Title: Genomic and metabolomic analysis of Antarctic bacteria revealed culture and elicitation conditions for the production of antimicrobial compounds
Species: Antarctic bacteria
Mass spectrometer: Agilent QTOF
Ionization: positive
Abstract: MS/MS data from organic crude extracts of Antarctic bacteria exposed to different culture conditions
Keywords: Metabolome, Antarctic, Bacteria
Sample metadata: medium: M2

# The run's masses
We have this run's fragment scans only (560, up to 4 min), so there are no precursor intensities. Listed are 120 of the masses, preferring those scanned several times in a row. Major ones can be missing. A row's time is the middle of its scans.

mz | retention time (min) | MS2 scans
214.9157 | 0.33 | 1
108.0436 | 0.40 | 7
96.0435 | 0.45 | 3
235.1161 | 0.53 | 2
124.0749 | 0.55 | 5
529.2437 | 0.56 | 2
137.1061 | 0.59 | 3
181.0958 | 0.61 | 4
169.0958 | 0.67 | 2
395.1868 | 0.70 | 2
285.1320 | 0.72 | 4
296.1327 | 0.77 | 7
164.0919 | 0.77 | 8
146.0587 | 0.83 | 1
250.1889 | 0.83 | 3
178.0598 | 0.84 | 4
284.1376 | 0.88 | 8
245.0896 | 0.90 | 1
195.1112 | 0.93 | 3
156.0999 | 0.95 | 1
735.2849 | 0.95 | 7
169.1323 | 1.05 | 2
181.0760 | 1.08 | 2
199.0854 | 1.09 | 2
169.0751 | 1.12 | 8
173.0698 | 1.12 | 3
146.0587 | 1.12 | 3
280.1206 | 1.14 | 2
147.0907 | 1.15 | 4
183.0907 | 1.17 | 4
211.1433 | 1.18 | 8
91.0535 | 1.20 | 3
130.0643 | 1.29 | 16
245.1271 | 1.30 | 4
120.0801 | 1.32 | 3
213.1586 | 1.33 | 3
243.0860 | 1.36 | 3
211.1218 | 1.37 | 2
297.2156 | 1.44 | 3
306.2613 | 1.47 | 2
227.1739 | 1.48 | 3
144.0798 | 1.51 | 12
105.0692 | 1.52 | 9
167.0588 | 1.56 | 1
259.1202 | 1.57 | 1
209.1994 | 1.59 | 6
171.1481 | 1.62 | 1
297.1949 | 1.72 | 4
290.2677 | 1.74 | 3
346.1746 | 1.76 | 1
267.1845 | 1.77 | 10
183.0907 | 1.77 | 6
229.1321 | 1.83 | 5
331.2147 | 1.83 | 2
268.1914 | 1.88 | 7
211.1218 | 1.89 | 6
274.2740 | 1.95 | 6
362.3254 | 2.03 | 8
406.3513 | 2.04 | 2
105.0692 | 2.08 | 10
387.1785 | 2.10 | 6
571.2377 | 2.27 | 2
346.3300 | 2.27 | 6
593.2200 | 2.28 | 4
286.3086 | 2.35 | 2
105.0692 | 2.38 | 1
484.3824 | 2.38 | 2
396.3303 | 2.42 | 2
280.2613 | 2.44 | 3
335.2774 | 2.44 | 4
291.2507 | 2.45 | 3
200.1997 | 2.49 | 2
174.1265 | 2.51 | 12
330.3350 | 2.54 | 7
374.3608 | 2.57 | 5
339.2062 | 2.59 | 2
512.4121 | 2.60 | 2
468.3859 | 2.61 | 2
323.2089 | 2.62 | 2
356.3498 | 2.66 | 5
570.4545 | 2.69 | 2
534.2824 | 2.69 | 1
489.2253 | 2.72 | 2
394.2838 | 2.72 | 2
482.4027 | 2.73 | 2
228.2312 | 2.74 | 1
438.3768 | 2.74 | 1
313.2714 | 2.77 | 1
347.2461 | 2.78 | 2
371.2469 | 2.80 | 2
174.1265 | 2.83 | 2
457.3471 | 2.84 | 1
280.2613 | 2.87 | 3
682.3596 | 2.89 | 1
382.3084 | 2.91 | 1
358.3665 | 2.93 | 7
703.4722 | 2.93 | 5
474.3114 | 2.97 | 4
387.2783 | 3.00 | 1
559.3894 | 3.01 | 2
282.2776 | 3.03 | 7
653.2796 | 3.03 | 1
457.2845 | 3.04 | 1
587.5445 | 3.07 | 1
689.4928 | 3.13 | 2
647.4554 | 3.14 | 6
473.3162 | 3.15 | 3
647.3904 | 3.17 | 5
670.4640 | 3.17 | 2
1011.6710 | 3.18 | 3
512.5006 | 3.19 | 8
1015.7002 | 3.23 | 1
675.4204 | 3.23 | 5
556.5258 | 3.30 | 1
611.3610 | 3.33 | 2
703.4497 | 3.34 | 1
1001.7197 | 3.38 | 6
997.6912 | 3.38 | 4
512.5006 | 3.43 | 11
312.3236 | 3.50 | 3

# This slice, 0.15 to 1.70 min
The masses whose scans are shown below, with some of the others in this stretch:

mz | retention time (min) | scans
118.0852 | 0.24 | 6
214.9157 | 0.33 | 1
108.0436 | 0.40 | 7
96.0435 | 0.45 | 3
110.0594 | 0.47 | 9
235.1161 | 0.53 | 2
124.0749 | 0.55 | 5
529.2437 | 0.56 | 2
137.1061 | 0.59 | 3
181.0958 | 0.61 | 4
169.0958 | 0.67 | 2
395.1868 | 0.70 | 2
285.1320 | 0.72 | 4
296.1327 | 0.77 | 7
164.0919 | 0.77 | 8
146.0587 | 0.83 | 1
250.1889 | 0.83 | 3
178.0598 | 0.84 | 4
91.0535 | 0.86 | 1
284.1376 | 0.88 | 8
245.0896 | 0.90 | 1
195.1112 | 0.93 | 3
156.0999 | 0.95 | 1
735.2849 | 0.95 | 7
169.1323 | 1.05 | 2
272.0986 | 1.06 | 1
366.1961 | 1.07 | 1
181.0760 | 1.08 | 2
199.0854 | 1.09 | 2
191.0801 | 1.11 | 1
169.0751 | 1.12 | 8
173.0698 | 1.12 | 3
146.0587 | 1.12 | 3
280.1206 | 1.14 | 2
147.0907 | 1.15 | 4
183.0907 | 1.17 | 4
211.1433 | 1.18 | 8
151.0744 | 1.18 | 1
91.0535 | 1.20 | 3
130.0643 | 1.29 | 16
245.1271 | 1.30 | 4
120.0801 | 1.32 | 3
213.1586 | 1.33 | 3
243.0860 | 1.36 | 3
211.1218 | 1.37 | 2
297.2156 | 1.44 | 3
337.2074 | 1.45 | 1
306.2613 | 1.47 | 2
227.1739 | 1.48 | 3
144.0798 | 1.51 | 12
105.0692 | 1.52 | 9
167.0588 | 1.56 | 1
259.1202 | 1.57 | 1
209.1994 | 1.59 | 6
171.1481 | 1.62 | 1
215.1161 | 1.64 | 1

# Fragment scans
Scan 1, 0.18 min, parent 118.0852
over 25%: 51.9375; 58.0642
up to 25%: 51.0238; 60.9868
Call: Tentative composition C5H12NO2+.
Peak formulas, by exact mass:
  m/z 58.0642 C3H8N+ (C2H4O2 lost)
  m/z 51.0238 C4H3+

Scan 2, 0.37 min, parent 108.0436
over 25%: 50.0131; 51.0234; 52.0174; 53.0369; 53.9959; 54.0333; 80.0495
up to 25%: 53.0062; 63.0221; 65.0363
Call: C6H6NO+; most likely C6H5NO as [M+H]+. No structure assigned.
Peak formulas, by exact mass:
  m/z 80.0495 C5H6N+ (CO lost)
  m/z 63.0221 C5H3+ (CH3NO lost)
  m/z 54.0333 C3H4N+ (C3H2O lost)
  m/z 53.9959 C2NO+ (C4H6 lost)
  m/z 53.0369 C4H5+ (C2HNO lost)
  m/z 52.0174 C3H2N+ (C3H4O lost)
  m/z 51.0234 C4H3+ (C2H3NO lost)
Candidates for C6H5NO [M+H]+, with the chance of each:
  5-methylidenepyridin-2-one, C=C1C=CC(=O)N=C1: 5%
  C=CC=CC(=O)C#N (in silico): 3%
  3-methylidenepyridin-2-one, C=C1C=CC=NC1=O: 3%
  not listed: 89%

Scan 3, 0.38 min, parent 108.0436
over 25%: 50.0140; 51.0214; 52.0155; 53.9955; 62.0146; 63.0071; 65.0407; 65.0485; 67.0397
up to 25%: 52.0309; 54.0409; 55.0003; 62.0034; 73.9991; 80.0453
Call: Ion formula C6H6NO+; adduct and structure open. A better scan would help confirm this. Some main peaks are unassigned, so the spectrum may be mixed.

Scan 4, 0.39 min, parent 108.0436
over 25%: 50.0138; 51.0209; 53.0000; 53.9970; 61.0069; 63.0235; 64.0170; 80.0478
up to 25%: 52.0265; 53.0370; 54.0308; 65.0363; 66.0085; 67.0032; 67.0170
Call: C6H6NO+; most likely C6H5NO as [M+H]+. No structure assigned.
Peak formulas, by exact mass:
  m/z 80.0478 C5H6N+ (CO lost)
  m/z 67.0170 C4H3O+ (C2H3N lost)
  m/z 64.0170 C4H2N+ (C2H4O lost)
  m/z 63.0235 C5H3+ (CH3NO lost)
  m/z 53.9970 C2NO+ (C4H6 lost)
  m/z 53.0370 C4H5+ (C2HNO lost)

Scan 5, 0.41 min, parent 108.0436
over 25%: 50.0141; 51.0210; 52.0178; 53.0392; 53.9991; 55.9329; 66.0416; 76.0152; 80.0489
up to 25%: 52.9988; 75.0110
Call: Ion formula C6H6NO+; adduct and structure open. A better scan would help confirm this. Some main peaks are unassigned, so the spectrum may be mixed.

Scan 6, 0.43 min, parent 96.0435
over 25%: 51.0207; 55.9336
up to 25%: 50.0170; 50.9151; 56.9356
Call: Ion formula C5H6NO+; adduct and structure open. A better scan would help confirm this. Some main peaks are unassigned, so the spectrum may be mixed.

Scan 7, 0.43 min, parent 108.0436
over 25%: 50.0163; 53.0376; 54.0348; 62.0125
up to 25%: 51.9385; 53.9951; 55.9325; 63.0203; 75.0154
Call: C6H6NO+; most likely C6H5NO as [M+H]+. No structure assigned.
Peak formulas, by exact mass:
  m/z 54.0348 C3H4N+ (C3H2O lost)
  m/z 53.0376 C4H5+ (C2HNO lost)

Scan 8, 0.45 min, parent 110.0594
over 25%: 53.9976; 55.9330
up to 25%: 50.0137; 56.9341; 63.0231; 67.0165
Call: Ion formula C6H8NO+; adduct and structure open. A better scan would help confirm this. Some main peaks are unassigned, so the spectrum may be mixed.

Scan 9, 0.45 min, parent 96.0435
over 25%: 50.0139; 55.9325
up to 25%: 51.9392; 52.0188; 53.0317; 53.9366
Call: Ion formula C5H6NO+; adduct and structure open. A better scan would help confirm this.

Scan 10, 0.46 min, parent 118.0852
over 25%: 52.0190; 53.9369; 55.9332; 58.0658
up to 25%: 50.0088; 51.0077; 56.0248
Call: Tentative composition C5H12NO2+.
Peak formulas, by exact mass:
  m/z 58.0658 C3H8N+ (C2H4O2 lost)
  m/z 52.0190 C3H2N+

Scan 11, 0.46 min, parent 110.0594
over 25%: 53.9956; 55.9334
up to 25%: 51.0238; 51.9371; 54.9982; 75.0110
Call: Ion formula C6H8NO+; adduct and structure open. A better scan would help confirm this. Some main peaks are unassigned, so the spectrum may be mixed.

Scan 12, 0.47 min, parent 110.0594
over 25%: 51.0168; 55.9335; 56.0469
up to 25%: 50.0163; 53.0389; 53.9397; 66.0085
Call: Ion formula C6H8NO+; adduct and structure open. Some main peaks are unassigned, so the spectrum may be mixed.

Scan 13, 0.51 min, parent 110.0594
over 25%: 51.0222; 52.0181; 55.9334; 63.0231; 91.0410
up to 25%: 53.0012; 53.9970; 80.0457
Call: C6H8NO+; most likely C6H7NO as [M+H]+. No structure assigned.
Peak formulas, by exact mass:
  m/z 63.0231 C5H3+ (CH5NO lost)
  m/z 53.9970 C2NO+ (C4H8 lost)
  m/z 53.0012 C3HO+ (C3H7N lost)
  m/z 52.0181 C3H2N+ (C3H6O lost)
  m/z 51.0222 C4H3+ (C2H5NO lost)

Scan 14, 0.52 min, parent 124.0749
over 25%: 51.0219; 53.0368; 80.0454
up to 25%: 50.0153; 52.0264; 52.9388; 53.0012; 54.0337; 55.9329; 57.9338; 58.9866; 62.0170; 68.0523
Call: C7H10NO+; most likely C7H9NO as [M+H]+. No structure assigned. A better scan would help confirm this.
Peak formulas, by exact mass:
  m/z 54.0337 C3H4N+ (C4H6O lost)
  m/z 53.0368 C4H5+ (C3H5NO lost)
  m/z 53.0012 C3HO+ (C4H9N lost)
  m/z 51.0219 C4H3+ (C3H7NO lost)

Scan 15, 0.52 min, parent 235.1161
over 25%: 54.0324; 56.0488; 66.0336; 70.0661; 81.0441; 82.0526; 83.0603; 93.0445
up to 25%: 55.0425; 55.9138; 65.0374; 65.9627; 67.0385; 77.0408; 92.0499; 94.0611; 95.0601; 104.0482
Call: Tentatively Cyclo(his-pro), O=C1C(Cc2cnc[nH]2)N=C(O)C2CCCN12 or a related isomer (C11H14N4O2, [M+H]+). Likely class: Carboxylic acids and derivatives.
Peak formulas, by exact mass:
  m/z 104.0482 C7H6N+ (C4H9N3O2 lost)
  m/z 95.0601 C5H7N2+ (C6H8N2O2 lost)
  m/z 93.0445 C5H5N2+ (C6H10N2O2 lost)
  m/z 92.0499 C6H6N+ (C5H9N3O2 lost)
  m/z 83.0603 C4H7N2+ (C7H8N2O2 lost)
  m/z 81.0441 C4H5N2+ (C7H10N2O2 lost)
  m/z 70.0661 C4H8N+ (C7H7N3O2 lost)
  m/z 66.0336 C4H4N+ (C7H11N3O2 lost)
  m/z 65.0374 C5H5+ (C6H10N4O2 lost)
  m/z 56.0488 C3H6N+ (C8H9N3O2 lost)
  m/z 54.0324 C3H4N+ (C8H11N3O2 lost)
Candidates for C11H14N4O2 [M+H]+, with the chance of each:
  Cyclo(his-pro), O=C1C(Cc2cnc[nH]2)N=C(O)C2CCCN12: 35%
  not listed: 65%

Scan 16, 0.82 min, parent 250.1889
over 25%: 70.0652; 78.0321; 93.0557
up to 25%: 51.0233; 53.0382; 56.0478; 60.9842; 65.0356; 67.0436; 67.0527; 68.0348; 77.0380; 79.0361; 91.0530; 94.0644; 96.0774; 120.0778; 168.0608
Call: Candidate ion formulas, none certain: C14H24N3O+ 0.09. Small ions: 70.0652 C4H8N+, 56.0478 C3H6N+.

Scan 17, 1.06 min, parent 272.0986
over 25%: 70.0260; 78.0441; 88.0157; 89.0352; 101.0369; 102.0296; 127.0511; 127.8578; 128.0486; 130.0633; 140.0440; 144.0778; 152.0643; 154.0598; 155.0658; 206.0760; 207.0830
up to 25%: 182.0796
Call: No annotation.

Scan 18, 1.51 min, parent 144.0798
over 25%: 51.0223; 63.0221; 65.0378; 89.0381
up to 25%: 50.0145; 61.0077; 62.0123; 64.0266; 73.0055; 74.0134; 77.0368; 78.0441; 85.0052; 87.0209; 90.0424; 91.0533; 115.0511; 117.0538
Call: Ion formula C10H10N+; adduct and structure open. Likely class: Quinolines and derivatives.
Peak formulas, by exact mass:
  m/z 91.0533 C7H7+ (C3H3N lost)
  m/z 89.0381 C7H5+ (C3H5N lost)
  m/z 77.0368 C6H5+ (C4H5N lost)
  m/z 65.0378 C5H5+ (C5H5N lost)
  m/z 63.0221 C5H3+ (C5H7N lost)
  m/z 51.0223 C4H3+ (C6H7N lost)

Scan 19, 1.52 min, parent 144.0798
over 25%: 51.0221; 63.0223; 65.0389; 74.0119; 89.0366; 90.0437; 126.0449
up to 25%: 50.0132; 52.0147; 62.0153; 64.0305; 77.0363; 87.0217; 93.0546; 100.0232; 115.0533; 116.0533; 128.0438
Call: Ion formula C10H10N+; adduct and structure open. Likely class: Quinolines and derivatives.
Peak formulas, by exact mass:
  m/z 115.0533 C9H7+ (CH3N lost)
  m/z 89.0366 C7H5+ (C3H5N lost)
  m/z 65.0389 C5H5+ (C5H5N lost)
  m/z 63.0223 C5H3+ (C5H7N lost)
  m/z 51.0221 C4H3+ (C6H7N lost)

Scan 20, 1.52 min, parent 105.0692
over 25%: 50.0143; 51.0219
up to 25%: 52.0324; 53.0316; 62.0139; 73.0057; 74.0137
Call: Ion formula C8H9+; adduct and structure open.
Peak formulas, by exact mass:
  m/z 51.0219 C4H3+ (C4H6 lost)

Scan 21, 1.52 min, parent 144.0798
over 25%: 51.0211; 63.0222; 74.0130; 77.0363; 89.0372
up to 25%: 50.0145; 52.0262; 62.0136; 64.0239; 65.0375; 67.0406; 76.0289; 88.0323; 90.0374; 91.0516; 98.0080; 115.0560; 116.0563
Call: Ion formula C10H10N+; adduct and structure open. Likely class: Quinolines and derivatives.
Peak formulas, by exact mass:
  m/z 89.0372 C7H5+ (C3H5N lost)
  m/z 65.0375 C5H5+ (C5H5N lost)
  m/z 63.0222 C5H3+ (C5H7N lost)
  m/z 51.0211 C4H3+ (C6H7N lost)

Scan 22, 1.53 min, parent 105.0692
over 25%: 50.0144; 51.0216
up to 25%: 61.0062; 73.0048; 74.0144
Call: Ion formula C8H9+; adduct and structure open.
Peak formulas, by exact mass:
  m/z 51.0216 C4H3+ (C4H6 lost)

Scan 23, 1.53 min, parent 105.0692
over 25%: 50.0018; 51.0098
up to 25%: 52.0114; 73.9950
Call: Tentative composition C8H9+. Some main peaks are unassigned, so the spectrum may be mixed.

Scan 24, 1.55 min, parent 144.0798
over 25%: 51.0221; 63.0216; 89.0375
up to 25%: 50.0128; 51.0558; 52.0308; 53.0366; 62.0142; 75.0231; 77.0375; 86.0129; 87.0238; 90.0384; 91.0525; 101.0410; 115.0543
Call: Ion formula C10H10N+; adduct and structure open. Likely class: Quinolines and derivatives.
Peak formulas, by exact mass:
  m/z 115.0543 C9H7+ (CH3N lost)
  m/z 91.0525 C7H7+ (C3H3N lost)
  m/z 89.0375 C7H5+ (C3H5N lost)
  m/z 77.0375 C6H5+ (C4H5N lost)
  m/z 63.0216 C5H3+ (C5H7N lost)
  m/z 51.0221 C4H3+ (C6H7N lost)

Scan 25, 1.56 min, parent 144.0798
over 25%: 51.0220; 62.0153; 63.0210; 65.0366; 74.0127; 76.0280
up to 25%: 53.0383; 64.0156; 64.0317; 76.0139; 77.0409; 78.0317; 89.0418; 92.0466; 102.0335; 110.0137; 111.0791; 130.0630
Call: Ion formula C10H10N+; adduct and structure open. A better scan would help confirm this. Some main peaks are unassigned, so the spectrum may be mixed.

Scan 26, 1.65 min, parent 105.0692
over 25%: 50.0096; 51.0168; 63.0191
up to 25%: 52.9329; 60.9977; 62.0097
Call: Ion formula C8H9+; adduct and structure open. Some main peaks are unassigned, so the spectrum may be mixed.

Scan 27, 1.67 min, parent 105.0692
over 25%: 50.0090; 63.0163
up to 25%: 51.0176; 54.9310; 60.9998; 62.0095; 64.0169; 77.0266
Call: Ion formula C8H9+; adduct and structure open. Some main peaks are unassigned, so the spectrum may be mixed.

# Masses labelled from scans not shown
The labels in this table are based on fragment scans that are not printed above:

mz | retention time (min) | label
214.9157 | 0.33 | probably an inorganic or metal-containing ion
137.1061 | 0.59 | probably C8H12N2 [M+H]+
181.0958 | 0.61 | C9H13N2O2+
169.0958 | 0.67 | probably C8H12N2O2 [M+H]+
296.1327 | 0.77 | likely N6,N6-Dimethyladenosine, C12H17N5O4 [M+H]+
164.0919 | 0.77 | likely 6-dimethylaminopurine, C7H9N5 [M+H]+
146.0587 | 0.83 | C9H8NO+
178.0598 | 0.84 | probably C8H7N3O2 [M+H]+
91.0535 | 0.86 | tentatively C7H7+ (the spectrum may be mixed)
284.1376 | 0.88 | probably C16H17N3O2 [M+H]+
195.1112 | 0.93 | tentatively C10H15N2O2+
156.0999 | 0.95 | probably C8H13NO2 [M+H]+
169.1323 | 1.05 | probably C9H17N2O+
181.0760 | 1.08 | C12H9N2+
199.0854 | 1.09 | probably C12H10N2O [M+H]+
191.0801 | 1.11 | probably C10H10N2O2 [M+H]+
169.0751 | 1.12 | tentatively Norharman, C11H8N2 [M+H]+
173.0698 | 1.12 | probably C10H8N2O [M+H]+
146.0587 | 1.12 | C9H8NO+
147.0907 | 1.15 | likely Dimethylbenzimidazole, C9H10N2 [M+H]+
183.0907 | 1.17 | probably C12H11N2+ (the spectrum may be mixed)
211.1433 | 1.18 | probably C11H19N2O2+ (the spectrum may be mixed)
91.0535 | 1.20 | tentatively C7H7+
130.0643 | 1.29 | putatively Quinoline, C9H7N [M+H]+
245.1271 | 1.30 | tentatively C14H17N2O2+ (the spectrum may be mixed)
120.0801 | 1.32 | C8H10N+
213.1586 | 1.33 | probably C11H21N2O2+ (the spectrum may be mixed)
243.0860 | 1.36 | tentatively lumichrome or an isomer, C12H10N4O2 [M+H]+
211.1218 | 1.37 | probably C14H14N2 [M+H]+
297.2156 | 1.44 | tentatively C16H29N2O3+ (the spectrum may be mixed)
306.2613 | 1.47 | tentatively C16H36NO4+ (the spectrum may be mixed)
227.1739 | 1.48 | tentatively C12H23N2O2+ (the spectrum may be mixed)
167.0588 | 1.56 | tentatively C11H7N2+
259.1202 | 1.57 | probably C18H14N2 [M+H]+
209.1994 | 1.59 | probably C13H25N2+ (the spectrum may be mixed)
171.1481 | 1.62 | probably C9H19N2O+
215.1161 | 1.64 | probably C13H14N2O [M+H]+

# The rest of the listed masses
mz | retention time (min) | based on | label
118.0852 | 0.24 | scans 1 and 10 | tentatively C5H12NO2+
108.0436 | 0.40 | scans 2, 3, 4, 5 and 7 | probably C6H5NO [M+H]+
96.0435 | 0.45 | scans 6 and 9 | probably C5H6NO+ (the spectrum may be mixed)
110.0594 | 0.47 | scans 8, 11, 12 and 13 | probably C6H7NO [M+H]+
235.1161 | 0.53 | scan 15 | tentatively Cyclo(his-pro) or an isomer, C11H14N4O2 [M+H]+
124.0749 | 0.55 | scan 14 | probably C7H9NO [M+H]+
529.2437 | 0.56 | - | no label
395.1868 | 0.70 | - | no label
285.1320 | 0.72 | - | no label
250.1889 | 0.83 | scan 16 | no label
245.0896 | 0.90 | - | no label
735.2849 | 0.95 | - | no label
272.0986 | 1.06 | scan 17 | no label
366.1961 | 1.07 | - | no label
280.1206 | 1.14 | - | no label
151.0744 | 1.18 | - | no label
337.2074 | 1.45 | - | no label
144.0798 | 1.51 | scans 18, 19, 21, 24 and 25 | C10H10N+
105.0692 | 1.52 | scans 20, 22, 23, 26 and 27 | C8H9+